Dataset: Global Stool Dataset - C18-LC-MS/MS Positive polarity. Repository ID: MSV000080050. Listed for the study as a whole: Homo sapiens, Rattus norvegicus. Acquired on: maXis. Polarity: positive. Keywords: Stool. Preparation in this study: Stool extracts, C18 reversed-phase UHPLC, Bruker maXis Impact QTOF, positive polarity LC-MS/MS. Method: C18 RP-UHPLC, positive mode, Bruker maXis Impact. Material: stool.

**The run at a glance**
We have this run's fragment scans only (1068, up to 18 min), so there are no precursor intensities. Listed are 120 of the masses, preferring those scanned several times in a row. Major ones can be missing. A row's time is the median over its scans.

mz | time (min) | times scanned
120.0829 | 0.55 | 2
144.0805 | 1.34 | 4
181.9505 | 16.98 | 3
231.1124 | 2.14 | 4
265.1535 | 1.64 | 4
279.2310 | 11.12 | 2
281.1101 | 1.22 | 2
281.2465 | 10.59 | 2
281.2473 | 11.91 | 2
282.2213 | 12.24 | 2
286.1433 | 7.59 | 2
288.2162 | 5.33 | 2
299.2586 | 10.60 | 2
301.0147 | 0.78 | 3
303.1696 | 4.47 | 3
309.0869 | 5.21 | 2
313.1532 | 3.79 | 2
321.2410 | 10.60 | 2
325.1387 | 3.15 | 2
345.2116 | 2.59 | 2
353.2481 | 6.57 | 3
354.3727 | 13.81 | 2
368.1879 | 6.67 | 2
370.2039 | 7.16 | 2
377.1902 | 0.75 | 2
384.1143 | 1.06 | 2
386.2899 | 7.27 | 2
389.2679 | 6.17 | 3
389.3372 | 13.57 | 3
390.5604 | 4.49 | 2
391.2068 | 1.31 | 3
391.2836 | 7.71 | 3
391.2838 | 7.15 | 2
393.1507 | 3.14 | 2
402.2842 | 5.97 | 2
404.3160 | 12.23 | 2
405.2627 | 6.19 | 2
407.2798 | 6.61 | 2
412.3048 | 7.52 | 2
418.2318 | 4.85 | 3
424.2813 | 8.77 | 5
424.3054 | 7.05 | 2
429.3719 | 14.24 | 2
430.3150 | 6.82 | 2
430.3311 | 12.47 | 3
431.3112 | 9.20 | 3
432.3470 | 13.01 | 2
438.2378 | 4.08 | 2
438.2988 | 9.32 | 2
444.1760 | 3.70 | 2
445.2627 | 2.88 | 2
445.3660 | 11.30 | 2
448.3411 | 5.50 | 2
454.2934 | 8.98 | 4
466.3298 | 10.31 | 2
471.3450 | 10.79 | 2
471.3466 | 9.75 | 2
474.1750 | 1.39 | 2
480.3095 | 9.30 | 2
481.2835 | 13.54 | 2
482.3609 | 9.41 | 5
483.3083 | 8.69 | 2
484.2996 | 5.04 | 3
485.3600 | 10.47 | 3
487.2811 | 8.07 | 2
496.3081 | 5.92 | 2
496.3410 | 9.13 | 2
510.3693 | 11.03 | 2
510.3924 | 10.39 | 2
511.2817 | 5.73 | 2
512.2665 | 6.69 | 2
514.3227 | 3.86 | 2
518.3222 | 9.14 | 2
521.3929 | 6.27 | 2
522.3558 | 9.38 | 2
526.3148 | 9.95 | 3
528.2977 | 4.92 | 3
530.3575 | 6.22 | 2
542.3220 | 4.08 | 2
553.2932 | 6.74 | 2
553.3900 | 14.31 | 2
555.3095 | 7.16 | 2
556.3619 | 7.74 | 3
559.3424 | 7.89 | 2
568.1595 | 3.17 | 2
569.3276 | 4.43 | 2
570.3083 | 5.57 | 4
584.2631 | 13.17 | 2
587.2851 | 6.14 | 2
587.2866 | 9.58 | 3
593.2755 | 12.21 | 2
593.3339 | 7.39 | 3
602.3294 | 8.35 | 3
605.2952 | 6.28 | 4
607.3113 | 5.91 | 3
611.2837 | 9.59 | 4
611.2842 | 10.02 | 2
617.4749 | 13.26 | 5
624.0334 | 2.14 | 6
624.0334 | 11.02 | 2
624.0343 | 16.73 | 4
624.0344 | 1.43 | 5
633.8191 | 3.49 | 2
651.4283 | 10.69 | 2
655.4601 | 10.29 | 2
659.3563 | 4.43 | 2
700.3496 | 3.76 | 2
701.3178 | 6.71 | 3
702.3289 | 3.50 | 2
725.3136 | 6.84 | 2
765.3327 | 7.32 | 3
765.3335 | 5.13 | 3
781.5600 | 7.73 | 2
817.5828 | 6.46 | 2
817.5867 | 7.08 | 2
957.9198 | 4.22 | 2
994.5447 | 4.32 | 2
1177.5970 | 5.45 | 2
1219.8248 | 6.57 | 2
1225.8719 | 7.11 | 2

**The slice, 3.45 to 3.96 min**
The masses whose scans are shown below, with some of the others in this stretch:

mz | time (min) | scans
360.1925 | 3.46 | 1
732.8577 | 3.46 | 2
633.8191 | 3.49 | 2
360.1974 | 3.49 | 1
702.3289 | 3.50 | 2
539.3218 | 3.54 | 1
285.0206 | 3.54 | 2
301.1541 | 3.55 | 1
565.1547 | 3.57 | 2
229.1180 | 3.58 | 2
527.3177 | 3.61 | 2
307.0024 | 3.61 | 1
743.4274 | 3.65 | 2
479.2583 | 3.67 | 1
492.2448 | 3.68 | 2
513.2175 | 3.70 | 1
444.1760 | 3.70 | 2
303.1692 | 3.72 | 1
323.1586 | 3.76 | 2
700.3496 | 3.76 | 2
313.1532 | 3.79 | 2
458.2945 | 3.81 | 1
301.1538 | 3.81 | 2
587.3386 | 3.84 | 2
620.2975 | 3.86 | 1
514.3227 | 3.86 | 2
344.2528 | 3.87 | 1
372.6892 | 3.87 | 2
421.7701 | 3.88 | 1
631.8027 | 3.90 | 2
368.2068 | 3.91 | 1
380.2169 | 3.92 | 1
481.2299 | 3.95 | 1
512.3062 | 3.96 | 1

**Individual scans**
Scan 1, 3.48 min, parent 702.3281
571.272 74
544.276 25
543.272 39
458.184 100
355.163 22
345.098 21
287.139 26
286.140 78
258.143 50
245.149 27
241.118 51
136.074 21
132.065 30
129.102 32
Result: Best ion formula, uncertain: C41H44N5O6+.
Peak assignments:
m/z 129.102 C6H13N2O+
m/z 132.065 C5H10NO3+
m/z 241.118 C11H17N2O4+
m/z 245.149 C11H21N2O4+
m/z 258.143 C11H20N3O4+
m/z 287.139 C16H19N2O3+
m/z 345.098 C19H13N4O3+
m/z 355.163 C20H23N2O4+
Candidates for C41H43N5O6 [M+H]+, with the chance of each:
0.14 COc1cc(-c2cn(C)c(=O)c(C)c2C)cc(OC)c1CN1Cc2ccc(-c3cccc4c3n(C)c(=O)n4C3CCC(=O)NC3=O)cc2C2(CC2)C1
0.86 none of these

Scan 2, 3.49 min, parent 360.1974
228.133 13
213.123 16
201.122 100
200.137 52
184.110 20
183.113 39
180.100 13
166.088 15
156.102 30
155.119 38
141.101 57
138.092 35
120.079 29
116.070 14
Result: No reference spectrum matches. Formula: undetermined. By mass alone: 156.102 C8H14NO2+, 138.092 C8H12NO+, 116.070 C5H10NO2+.

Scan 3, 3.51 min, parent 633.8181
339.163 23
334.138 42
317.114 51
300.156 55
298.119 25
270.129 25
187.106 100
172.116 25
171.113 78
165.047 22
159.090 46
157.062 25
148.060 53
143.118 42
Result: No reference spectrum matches. Formula: undetermined.

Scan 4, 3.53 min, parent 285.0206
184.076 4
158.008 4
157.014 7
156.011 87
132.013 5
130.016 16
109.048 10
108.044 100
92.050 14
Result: Likely Sulfachloropyridazine, Nc1ccc(S(=O)(=O)Nc2ccc(Cl)nn2)cc1 (C10H9ClN4O2S, [M+H]+). Likely class: Benzene and substituted derivatives.
Peak assignments:
m/z 92.050 C6H6N+ (piece *c1ccc(N)cc1)
m/z 108.044 C6H6NO+
m/z 130.016 C4H5ClN3+ (piece *Nc1ccc(Cl)nn1)
m/z 156.011 C6H6NO2S+ (piece *S(=O)(=O)c1ccc(N)cc1)
Candidates for C10H9ClN4O2S [M+H]+, with the chance of each:
0.89 Sulfachloropyridazine, Nc1ccc(S(=O)(=O)Nc2ccc(Cl)nn2)cc1
0.04 Sulfaclozine, Nc1ccc(S(=O)(=O)Nc2cncc(Cl)n2)cc1
0.07 none of these

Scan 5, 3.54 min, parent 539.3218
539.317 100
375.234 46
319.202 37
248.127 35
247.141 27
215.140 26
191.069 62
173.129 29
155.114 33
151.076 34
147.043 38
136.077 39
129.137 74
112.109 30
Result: Likely formula C30H42N4O5 ([M+H]+, ion C30H43N4O5+). A better scan would help confirm this.
Peak assignments:
m/z 136.077 C8H10NO+
m/z 147.043 C9H7O2+
m/z 151.076 C9H11O2+
m/z 173.129 C8H17N2O2+
m/z 191.069 C11H11O3+
m/z 215.140 C10H19N2O3+
m/z 248.127 C14H18NO3+
m/z 319.202 C18H27N2O3+
m/z 539.317 C30H43N4O5+ (precursor)
Candidates for C30H42N4O5 [M+H]+, with the chance of each:
0.12 COc1ccc(C=CC(=O)N2CCCCNCCCNC(c3ccc(O)cc3)CC(=O)NCCC2)cc1OC (in silico)
0.88 none of these

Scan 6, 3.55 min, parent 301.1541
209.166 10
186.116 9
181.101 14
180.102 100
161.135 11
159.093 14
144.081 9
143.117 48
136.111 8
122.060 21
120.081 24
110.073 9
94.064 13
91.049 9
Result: Likely formula C17H20N2O3 ([M+H]+, ion C17H21N2O3+).
Peak assignments:
m/z 94.064 C6H8N+
m/z 120.081 C8H10N+
m/z 122.060 C7H8NO+
m/z 136.111 C9H14N+
m/z 143.117 C7H15N2O+
m/z 144.081 C10H10N+
m/z 180.102 C10H14NO2+
m/z 181.101 C14H13+

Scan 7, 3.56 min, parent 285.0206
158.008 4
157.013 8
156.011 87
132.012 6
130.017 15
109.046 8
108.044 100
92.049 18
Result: Likely Sulfachloropyridazine, Nc1ccc(S(=O)(=O)Nc2ccc(Cl)nn2)cc1 (C10H9ClN4O2S, [M+H]+). Likely class: Benzene and substituted derivatives.
Peak assignments:
m/z 92.049 C6H6N+ (piece *c1ccc(N)cc1)
m/z 108.044 C6H6NO+
m/z 130.017 C4H5ClN3+ (piece *Nc1ccc(Cl)nn1)
m/z 132.012 C4H6NO2S+
m/z 156.011 C6H6NO2S+ (piece *S(=O)(=O)c1ccc(N)cc1)
Candidates for C10H9ClN4O2S [M+H]+, with the chance of each:
0.90 Sulfachloropyridazine, Nc1ccc(S(=O)(=O)Nc2ccc(Cl)nn2)cc1
0.04 Sulfaclozine, Nc1ccc(S(=O)(=O)Nc2cncc(Cl)n2)cc1
0.06 none of these

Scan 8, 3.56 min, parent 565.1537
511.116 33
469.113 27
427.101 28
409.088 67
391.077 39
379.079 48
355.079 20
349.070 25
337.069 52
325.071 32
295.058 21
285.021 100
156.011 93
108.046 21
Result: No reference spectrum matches. Formula: undetermined.

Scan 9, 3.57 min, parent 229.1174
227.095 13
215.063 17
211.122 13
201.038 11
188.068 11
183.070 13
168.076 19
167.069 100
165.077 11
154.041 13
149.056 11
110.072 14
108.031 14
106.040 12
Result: Best ion formula, uncertain: C10H17N2O4+.
Peak assignments:
m/z 106.040 C7H6O+•
m/z 108.031 C5H4N2O+•
m/z 149.056 C4H9N2O4+ (C6H8 lost)
m/z 165.077 C9H11NO2+•
m/z 167.069 C9H11O3+ (CH6N2O lost)

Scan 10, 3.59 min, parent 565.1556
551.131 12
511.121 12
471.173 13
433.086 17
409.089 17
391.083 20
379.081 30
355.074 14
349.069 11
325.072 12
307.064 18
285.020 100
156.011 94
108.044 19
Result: Best ion formula, uncertain: C26H29O14+. A better scan would help confirm this. Much of the strong signal is not assigned to this ion.

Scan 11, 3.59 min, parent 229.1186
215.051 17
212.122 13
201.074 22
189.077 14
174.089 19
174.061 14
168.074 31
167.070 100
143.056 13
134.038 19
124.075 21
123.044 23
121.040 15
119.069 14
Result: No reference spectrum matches. Formula: undetermined. By mass alone: 119.069 C5H11O3+.

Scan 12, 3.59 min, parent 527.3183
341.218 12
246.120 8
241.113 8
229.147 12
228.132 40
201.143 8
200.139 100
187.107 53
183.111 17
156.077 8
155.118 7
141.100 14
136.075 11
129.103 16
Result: Best ion formula, uncertain: C24H43N6O7+.
Peak assignments:
m/z 129.103 C6H13N2O+
m/z 136.075 C8H10NO+
m/z 155.118 C8H15N2O+
m/z 156.077 C6H10N3O2+
m/z 183.111 C9H15N2O2+
m/z 187.107 C8H15N2O3+
m/z 200.139 C9H18N3O2+
m/z 229.147 C15H19NO+•
m/z 241.113 C6H17N4O6+
m/z 246.120 C8H16N5O4+
m/z 341.218 C16H29N4O4+

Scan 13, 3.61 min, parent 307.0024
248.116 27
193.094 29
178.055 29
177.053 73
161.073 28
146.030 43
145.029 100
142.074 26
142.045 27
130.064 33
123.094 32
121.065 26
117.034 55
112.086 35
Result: Elutes with scan 4, and together they fit one molecule, C10H9ClN4O2S, as [M+H]+ there and [M+Na]+ here. The ion is then C10H9ClN4NaO2S+.

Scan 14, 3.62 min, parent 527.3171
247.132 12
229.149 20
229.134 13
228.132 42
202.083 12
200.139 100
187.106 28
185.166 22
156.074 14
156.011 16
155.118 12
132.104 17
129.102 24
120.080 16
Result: Likely formula C24H42N6O7 ([M+H]+, ion C24H43N6O7+). Likely class: Polypeptides. A better scan would help confirm this.
Peak assignments:
m/z 120.080 C8H10N+
m/z 129.102 C6H13N2O+
m/z 155.118 C8H15N2O+
m/z 185.166 C10H21N2O+
m/z 200.139 C9H18N3O2+
m/z 247.132 C15H19O3+

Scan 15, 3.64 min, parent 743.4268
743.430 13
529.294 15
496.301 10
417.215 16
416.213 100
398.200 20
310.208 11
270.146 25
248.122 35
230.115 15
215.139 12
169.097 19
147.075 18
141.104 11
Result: Likely formula C33H58N8O11 ([M+H]+, ion C33H59N8O11+).
Peak assignments:
m/z 169.097 C8H13N2O2+
m/z 215.139 C10H19N2O3+
m/z 310.208 C11H28N5O5+
m/z 743.430 C33H59N8O11+ (precursor)

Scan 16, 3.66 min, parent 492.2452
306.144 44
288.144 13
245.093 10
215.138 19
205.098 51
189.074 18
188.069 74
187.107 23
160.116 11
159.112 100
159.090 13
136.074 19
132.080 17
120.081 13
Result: Likely formula C23H33N5O7 ([M+H]+, ion C23H34N5O7+).
Peak assignments:
m/z 120.081 C8H10N+
m/z 132.080 C9H10N+
m/z 159.112 C7H15N2O2+
m/z 187.107 C8H15N2O3+
m/z 205.098 C11H13N2O2+
m/z 215.138 C10H19N2O3+
m/z 245.093 C13H13N2O3+
m/z 306.144 C15H20N3O4+
Candidates for C23H33N5O7 [M+H]+, with the chance of each:
0.21 CC(C)C(NC(=O)C(N)CO)C(=O)NC(C(=O)NC(Cc1c[nH]c2ccccc12)C(=O)O)C(C)O (in silico)
0.79 none of these

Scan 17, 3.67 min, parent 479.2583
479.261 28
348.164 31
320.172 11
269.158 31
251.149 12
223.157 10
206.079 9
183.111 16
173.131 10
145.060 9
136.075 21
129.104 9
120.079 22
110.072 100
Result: Best ion formula, uncertain: C22H35N6O6+. A better scan would help confirm this.
Peak assignments:
m/z 110.072 C5H8N3+
m/z 120.079 C8H10N+
m/z 136.075 C8H10NO+
m/z 145.060 C5H9N2O3+
m/z 173.131 C13H17+
m/z 183.111 C7H13N5O+•
m/z 348.164 C16H22N5O4+
m/z 479.261 C22H35N6O6+ (precursor)

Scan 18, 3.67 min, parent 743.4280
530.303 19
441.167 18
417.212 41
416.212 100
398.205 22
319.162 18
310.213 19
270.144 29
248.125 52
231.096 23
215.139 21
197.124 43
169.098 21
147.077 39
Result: Likely formula C33H58N8O11 ([M+H]+, ion C33H59N8O11+). A better scan would help confirm this.
Peak assignments:
m/z 147.077 C5H11N2O3+
m/z 215.139 C10H19N2O3+
m/z 248.125 C10H14N7O+
m/z 310.213 C16H28N3O3+
m/z 441.167 C12H25N8O10+

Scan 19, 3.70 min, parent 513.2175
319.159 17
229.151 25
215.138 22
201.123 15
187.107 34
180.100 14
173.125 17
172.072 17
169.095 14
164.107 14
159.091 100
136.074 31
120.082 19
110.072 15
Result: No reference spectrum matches. Formula: undetermined. By mass alone: 164.107 C10H14NO+, 159.091 C10H11N2+. Commonly read as 159.091 (tryptophan immonium), though other structures fit.

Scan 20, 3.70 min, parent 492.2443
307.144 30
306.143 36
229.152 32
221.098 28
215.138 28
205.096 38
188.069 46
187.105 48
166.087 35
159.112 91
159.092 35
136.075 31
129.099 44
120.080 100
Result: Likely formula C23H33N5O7 ([M+H]+, ion C23H34N5O7+). A better scan would help confirm this.
Peak assignments:
m/z 120.080 C8H10N+
m/z 136.075 C8H10NO+
m/z 159.092 C10H11N2+
m/z 159.112 C7H15N2O2+
m/z 166.087 C9H12NO2+
m/z 205.096 C11H13N2O2+
m/z 215.138 C10H19N2O3+
m/z 306.143 C15H20N3O4+
Candidates for C23H33N5O7 [M+H]+, with the chance of each:
0.16 CC(C)C(NC(=O)C(N)CO)C(=O)NC(C(=O)NC(Cc1c[nH]c2ccccc12)C(=O)O)C(C)O (in silico)
0.84 none of these

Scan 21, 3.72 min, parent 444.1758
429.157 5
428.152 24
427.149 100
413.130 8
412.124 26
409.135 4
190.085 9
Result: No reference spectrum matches. Tentative formulas, best first: C20H25F3N3O5+ 0.22. Neutral losses: NH3 to 427.149.

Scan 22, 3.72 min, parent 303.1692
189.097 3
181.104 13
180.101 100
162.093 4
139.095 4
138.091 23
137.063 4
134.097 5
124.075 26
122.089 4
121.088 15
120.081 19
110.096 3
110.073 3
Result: Likely formula C17H22N2O3 ([M+H]+, ion C17H23N2O3+). A better scan would help confirm this.
Peak assignments:
m/z 120.081 C8H10N+
m/z 121.088 C8H11N+•
m/z 124.075 C7H10NO+
m/z 134.097 C9H12N+
m/z 138.091 C8H12NO+
m/z 180.101 C10H14NO2+

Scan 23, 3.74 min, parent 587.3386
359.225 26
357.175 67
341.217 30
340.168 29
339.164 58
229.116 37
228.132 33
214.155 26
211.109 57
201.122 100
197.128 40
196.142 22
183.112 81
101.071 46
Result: Likely formula C26H46N6O9 ([M+H]+, ion C26H47N6O9+). Likely class: Carboxylic acids and derivatives.
Peak assignments:
m/z 101.071 C4H9N2O+
m/z 183.112 C9H15N2O2+
m/z 196.142 C8H16N6+•
m/z 197.128 C10H17N2O2+
m/z 201.122 C9H17N2O3+
m/z 211.109 C13H13N3+•
m/z 214.155 C10H20N3O2+
m/z 228.132 C8H16N6O2+•
m/z 357.175 C15H25N4O6+
m/z 359.225 C11H31N6O7+

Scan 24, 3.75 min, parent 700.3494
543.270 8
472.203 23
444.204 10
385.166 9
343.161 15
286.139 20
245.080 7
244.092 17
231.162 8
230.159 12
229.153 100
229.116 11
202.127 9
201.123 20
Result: Best ion formula, uncertain: C30H50N7O12+.
Peak assignments:
m/z 201.123 C9H17N2O3+
m/z 229.116 C8H15N5O3+•
m/z 472.203 C19H30N5O9+

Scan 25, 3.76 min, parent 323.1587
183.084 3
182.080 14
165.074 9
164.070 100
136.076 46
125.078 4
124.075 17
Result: Best ion formula, uncertain: C16H23N2O5+.
Peak assignments:
m/z 124.075 C7H10NO+
m/z 136.076 C8H10NO+
m/z 164.070 C9H10NO2+
m/z 182.080 C9H12NO3+

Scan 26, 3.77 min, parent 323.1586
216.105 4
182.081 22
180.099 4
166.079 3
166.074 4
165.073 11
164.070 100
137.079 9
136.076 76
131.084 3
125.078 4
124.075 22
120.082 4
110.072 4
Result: Best ion formula, uncertain: C16H23N2O5+.
Peak assignments:
m/z 120.082 C8H10N+
m/z 124.075 C7H10NO+
m/z 136.076 C8H10NO+
m/z 164.070 C9H10NO2+
m/z 182.081 C9H12NO3+

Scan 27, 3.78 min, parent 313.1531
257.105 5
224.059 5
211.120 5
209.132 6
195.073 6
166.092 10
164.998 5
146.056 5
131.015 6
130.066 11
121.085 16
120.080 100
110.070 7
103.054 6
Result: [M+H]+ of C18H20N2O3; a weak lead is Phe-Phe, NC(Cc1ccccc1)C(=O)NC(Cc1ccccc1)C(=O)O or something close to it. Likely class: Carboxylic acids and derivatives.
Peak assignments:
m/z 103.054 C8H7+
m/z 120.080 C8H10N+
m/z 209.132 C16H17+

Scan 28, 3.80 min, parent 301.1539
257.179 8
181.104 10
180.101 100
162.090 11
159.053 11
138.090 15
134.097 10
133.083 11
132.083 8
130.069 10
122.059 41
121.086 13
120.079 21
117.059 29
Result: Likely formula C17H20N2O3 ([M+H]+, ion C17H21N2O3+).
Peak assignments:
m/z 121.086 C5H13O3+
m/z 122.059 C7H8NO+
m/z 134.097 C9H12N+
m/z 180.101 C10H14NO2+

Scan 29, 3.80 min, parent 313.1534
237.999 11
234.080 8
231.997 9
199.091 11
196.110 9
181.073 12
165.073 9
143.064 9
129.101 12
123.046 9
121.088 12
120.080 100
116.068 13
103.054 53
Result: Likely formula C18H20N2O3 ([M+H]+, ion C18H21N2O3+). Likely class: Carboxylic acids and derivatives.
Peak assignments:
m/z 103.054 C8H7+
m/z 120.080 C8H10N+
m/z 121.088 C8H11N+•
m/z 181.073 C9H11NO3+•
Candidates for C18H20N2O3 [M+H]+, with the chance of each:
0.36 Phe-Phe, NC(Cc1ccccc1)C(=O)NC(Cc1ccccc1)C(=O)O
0.64 none of these

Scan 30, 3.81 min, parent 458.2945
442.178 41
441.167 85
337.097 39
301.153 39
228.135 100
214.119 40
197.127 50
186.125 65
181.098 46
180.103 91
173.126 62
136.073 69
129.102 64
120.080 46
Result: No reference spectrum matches. Formula: undetermined. By mass alone: 120.080 C8H10N+. Commonly read as 120.080 (phenylalanine immonium), though other structures fit.

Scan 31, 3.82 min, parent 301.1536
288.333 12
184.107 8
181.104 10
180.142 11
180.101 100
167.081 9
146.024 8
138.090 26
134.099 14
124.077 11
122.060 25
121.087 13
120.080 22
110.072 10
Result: Likely formula C17H20N2O3 ([M+H]+, ion C17H21N2O3+).
Peak assignments:
m/z 120.080 C8H10N+
m/z 121.087 C8H11N+•
m/z 122.060 C7H8NO+
m/z 138.090 C8H12NO+
m/z 167.081 C8H11N2O2+
m/z 180.101 C10H14NO2+

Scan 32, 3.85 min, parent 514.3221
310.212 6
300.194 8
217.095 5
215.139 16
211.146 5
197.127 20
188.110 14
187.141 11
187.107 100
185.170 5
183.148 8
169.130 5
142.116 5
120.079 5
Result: Likely formula C24H43N5O7 ([M+H]+, ion C24H44N5O7+).
Peak assignments:
m/z 183.148 C10H19N2O+
m/z 187.107 C8H15N2O3+
m/z 197.127 C10H17N2O2+
m/z 215.139 C10H19N2O3+
m/z 310.212 C16H28N3O3+

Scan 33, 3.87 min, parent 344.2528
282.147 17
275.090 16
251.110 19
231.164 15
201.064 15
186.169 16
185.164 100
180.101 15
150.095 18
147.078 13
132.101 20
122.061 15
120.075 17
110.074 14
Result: Best ion formula, uncertain: C17H34N3O4+. A better scan would help confirm this.

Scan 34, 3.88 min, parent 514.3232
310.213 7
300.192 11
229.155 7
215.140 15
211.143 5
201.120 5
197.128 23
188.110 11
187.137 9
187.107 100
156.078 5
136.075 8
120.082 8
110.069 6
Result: Likely formula C24H43N5O7 ([M+H]+, ion C24H44N5O7+). A better scan would help confirm this.
Peak assignments:
m/z 120.082 C8H10N+
m/z 136.075 C8H10NO+
m/z 187.107 C8H15N2O3+
m/z 197.128 C10H17N2O2+
m/z 211.143 C11H19N2O2+
m/z 215.140 C10H19N2O3+
m/z 229.155 C11H21N2O3+
m/z 310.213 C16H28N3O3+

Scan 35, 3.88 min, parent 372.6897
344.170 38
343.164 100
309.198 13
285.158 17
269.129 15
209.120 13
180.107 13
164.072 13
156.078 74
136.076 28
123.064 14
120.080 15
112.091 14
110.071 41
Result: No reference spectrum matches. Formula: undetermined. By mass alone: 136.076 C8H10NO+, 120.080 C8H10N+. Commonly read as 136.076 (tyrosine immonium), though other structures fit.

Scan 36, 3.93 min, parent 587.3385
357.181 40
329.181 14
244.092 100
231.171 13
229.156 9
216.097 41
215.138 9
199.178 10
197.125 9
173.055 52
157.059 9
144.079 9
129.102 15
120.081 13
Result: Best ion formula, uncertain: C26H47N6O9+.
Peak assignments:
m/z 120.081 C8H10N+
m/z 129.102 C6H13N2O+
m/z 173.055 C6H9N2O4+
m/z 197.125 C5H17N4O4+
m/z 215.138 C10H19N2O3+
m/z 216.097 C8H14N3O4+
m/z 229.156 C11H21N2O3+
m/z 231.171 C11H23N2O3+
m/z 244.092 C9H14N3O5+

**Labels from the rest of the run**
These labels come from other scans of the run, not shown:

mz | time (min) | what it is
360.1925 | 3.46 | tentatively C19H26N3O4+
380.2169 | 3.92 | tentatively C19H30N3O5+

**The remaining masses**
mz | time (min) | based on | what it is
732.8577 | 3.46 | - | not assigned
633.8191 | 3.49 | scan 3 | not assigned
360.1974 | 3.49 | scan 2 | not assigned
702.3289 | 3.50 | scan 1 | tentatively C41H44N5O6+
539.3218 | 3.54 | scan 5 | probably C30H42N4O5 [M+H]+
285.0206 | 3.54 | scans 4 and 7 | likely Sulfachloropyridazine, C10H9ClN4O2S [M+H]+, often an added standard
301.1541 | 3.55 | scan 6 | probably C17H20N2O3 [M+H]+
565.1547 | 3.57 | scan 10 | tentatively C26H29O14+ (the spectrum may be mixed)
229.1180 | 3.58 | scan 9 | tentatively C10H17N2O4+
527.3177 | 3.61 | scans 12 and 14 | probably C24H42N6O7 [M+H]+
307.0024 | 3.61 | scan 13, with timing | probably [M+Na]+ of the molecule that gives 285.0206 (likely Sulfachloropyridazine), often an added standard
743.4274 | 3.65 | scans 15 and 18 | probably C33H58N8O11 [M+H]+
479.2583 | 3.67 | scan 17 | tentatively C22H35N6O6+
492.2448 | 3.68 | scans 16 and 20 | probably C23H33N5O7 [M+H]+
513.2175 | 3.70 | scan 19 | not assigned
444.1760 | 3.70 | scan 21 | not assigned
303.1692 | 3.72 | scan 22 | probably C17H22N2O3 [M+H]+
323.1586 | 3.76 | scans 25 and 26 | tentatively C16H23N2O5+
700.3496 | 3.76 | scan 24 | tentatively C30H50N7O12+
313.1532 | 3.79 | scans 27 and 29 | tentatively Phe-Phe or an isomer, C18H20N2O3 [M+H]+
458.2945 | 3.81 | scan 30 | not assigned
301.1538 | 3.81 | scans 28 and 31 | probably C17H20N2O3 [M+H]+
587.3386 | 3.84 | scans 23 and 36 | probably C26H46N6O9 [M+H]+
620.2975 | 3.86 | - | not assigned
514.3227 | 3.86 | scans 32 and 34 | probably C24H43N5O7 [M+H]+
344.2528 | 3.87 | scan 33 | tentatively C17H34N3O4+
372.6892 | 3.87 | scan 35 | not assigned
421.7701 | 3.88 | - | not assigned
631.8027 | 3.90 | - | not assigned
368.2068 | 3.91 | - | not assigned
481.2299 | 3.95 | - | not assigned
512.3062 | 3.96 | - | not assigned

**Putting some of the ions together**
- At 3.54 min, 2 masses probably come from one molecule, likely Sulfachloropyridazine (C10H9ClN4O2S), often an added standard: 285.0206 [M+H]+ and 307.0024 [M+Na]+.